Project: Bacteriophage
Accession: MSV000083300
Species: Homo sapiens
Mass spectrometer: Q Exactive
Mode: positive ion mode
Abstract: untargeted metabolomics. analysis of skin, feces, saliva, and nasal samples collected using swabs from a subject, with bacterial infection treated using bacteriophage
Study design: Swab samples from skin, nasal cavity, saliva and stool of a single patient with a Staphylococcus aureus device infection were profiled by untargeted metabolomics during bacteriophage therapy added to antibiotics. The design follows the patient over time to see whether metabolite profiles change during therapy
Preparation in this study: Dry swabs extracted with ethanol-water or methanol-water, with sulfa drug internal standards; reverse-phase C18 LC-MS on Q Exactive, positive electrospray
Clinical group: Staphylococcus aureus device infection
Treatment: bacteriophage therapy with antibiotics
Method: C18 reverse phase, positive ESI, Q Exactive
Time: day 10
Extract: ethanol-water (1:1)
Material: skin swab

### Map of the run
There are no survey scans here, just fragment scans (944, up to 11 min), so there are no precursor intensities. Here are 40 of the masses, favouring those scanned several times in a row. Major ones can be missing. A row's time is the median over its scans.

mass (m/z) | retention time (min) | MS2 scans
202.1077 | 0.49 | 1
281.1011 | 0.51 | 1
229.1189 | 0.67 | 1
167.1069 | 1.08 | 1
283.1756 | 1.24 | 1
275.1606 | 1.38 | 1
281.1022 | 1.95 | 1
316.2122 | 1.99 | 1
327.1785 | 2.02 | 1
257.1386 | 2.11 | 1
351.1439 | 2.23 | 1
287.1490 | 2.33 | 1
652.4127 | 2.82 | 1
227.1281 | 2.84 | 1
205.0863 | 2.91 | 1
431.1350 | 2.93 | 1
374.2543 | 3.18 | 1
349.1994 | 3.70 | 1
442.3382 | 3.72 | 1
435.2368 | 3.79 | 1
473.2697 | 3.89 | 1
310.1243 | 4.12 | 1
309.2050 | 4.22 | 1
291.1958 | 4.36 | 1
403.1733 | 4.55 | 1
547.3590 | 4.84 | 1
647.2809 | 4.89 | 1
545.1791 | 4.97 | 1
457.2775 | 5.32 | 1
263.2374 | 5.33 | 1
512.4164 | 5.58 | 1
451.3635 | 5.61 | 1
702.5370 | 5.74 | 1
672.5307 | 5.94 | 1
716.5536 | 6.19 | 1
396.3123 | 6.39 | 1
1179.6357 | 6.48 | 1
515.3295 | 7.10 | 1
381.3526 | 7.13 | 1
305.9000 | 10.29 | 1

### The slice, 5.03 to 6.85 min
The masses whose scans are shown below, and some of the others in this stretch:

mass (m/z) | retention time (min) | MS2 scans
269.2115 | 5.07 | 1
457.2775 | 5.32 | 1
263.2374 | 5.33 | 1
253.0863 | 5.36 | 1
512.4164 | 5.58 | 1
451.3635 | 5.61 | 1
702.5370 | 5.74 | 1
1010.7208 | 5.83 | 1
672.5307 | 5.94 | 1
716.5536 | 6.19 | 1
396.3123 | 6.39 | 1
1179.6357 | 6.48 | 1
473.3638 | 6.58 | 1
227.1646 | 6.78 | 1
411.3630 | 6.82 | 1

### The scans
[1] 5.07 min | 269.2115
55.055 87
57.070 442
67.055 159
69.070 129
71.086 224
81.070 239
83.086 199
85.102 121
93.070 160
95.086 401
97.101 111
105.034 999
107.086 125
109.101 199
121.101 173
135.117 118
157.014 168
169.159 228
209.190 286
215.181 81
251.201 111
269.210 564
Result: Ion formula C16H29O3+; adduct and structure open.
Peaks:
55.055 C4H7+
57.070 C4H9+
67.055 C5H7+
69.070 C5H9+
71.086 C5H11+ loss of C11H18O3
81.070 C6H9+ loss of C10H20O3
83.086 C6H11+ loss of C10H18O3
85.102 C6H13+ loss of C10H16O3
93.070 C7H9+ loss of C9H20O3
95.086 C7H11+ loss of C9H18O3
97.101 C7H13+ loss of C9H16O3
105.034 C7H5O+
107.086 C8H11+ loss of C8H18O3
109.101 C8H13+ loss of C8H16O3
121.101 C9H13+ loss of C7H16O3
135.117 C10H15+ loss of C6H14O3
169.159 C11H21O+ loss of C5H8O2
209.190 C14H25O+ loss of C2H4O2
215.181 C16H23+ loss of 3 H2O
251.201 C16H27O2+ loss of H2O
269.210 C16H29O3+ precursor

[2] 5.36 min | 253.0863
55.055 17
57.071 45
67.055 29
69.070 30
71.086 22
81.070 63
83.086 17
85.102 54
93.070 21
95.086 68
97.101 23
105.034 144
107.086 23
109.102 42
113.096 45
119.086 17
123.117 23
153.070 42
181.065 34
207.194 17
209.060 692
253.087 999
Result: Ion formula C16H13O3+; adduct and structure open.
Peaks:
67.055 C5H7+ loss of C11H6O3
105.034 C7H5O+ loss of C9H8O2
153.070 C12H9+ loss of C4H4O3
181.065 C13H9O+ loss of C3H4O2
209.060 C14H9O2+ loss of C2H4O
253.087 C16H13O3+ precursor

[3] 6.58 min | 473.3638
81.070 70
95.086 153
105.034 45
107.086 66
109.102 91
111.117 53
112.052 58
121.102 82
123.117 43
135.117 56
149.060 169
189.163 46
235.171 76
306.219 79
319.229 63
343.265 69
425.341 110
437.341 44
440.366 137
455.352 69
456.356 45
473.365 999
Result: Likely formula C30H48O4 ([M+H]+, ion C30H49O4+). Likely class: Prenol lipids.
Peaks:
81.070 C6H9+
95.086 C7H11+
105.034 C7H5O+
107.086 C8H11+
109.102 C8H13+
111.117 C8H15+
121.102 C9H13+
123.117 C9H15+
135.117 C10H15+
149.060 C9H9O2+
189.163 C14H21+
235.171 C15H23O2+
437.341 C30H45O2+ loss of 2 H2O
455.352 C30H47O3+ loss of H2O
473.365 C30H49O4+ precursor

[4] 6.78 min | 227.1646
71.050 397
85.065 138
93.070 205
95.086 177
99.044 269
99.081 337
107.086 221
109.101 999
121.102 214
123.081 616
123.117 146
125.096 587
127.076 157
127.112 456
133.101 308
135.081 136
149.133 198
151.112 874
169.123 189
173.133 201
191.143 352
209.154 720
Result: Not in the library, but it fragments like 7-methylidene-10-oxo-4-propan-2-ylundec-5-enoic acid (C=C(C=CC(CCC(=O)O)C(C)C)CCC(C)=O) offset by -26.0157 = -C2H2. (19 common, 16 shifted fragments) That gives C13H22O3 ([M+H]+). The scaffold is a hypothesis.
Peaks:
71.050 C4H7O+ loss of C9H16O2
85.065 C5H9O+ loss of C8H14O2
93.070 C7H9+ loss of C6H14O3
95.086 C7H11+ loss of C6H12O3
99.044 C5H7O2+ loss of C8H16O
107.086 C8H11+ loss of C5H12O3
109.101 C8H13+ loss of C5H10O3
121.102 C9H13+ loss of C4H10O3
123.081 C8H11O+ loss of C5H12O2
123.117 C9H15+ loss of C4H8O3
127.076 C7H11O2+ loss of C6H12O
127.112 C8H15O+ loss of C5H8O2
133.101 C10H13+
149.133 C11H17+ loss of C2H6O3
151.112 C10H15O+ loss of C3H8O2
169.123 C10H17O2+ loss of C3H6O
173.133 C13H17+ loss of 3 H2O
191.143 C13H19O+ loss of 2 H2O
209.154 C13H21O2+ loss of H2O

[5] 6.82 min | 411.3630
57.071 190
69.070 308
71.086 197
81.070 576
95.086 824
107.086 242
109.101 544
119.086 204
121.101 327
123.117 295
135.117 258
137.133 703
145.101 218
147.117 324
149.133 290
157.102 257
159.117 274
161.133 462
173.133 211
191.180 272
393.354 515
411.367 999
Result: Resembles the [M+H-H2O]+ spectrum of 7alpha-Hydroxycholesterol (CC(C)CCCC(C)C1CCC2C3C(O)C=C4CC(O)CCC4(C)C3CCC12C, m/z 385.3465); the precursor differs by +C2H2. 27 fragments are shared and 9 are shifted. That gives C29H47O+. Suggests C2H2 more (two carbons and a double bond). The scaffold is a hypothesis.
Peaks:
57.071 C4H9+
69.070 C5H9+
71.086 C5H11+
81.070 C6H9+
95.086 C7H11+
107.086 C8H11+
109.101 C8H13+
119.086 C9H11+
121.101 C9H13+
123.117 C9H15+
135.117 C10H15+
137.133 C10H17+
145.101 C11H13+
147.117 C11H15+
149.133 C11H17+
157.102 C12H13+
159.117 C12H15+
161.133 C12H17+
173.133 C13H17+
411.367 C29H47O+ precursor

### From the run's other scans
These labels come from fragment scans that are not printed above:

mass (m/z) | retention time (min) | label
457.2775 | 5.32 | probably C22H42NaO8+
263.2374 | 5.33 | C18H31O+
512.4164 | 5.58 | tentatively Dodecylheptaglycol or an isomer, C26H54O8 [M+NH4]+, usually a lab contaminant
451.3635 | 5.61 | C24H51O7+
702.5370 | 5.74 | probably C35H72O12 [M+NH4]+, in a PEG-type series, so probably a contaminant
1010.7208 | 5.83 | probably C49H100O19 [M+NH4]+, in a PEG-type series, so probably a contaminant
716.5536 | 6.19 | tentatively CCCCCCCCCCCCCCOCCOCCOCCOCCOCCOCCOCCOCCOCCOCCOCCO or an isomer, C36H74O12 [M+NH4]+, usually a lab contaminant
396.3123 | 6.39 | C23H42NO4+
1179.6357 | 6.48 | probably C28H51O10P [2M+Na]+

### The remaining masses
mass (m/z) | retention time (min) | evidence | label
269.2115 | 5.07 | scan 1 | C16H29O3+
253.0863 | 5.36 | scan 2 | C16H13O3+
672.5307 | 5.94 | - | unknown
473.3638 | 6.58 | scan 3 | probably C30H48O4 [M+H]+
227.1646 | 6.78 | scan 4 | probably C13H22O3 [M+H]+
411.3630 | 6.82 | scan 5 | C29H47O+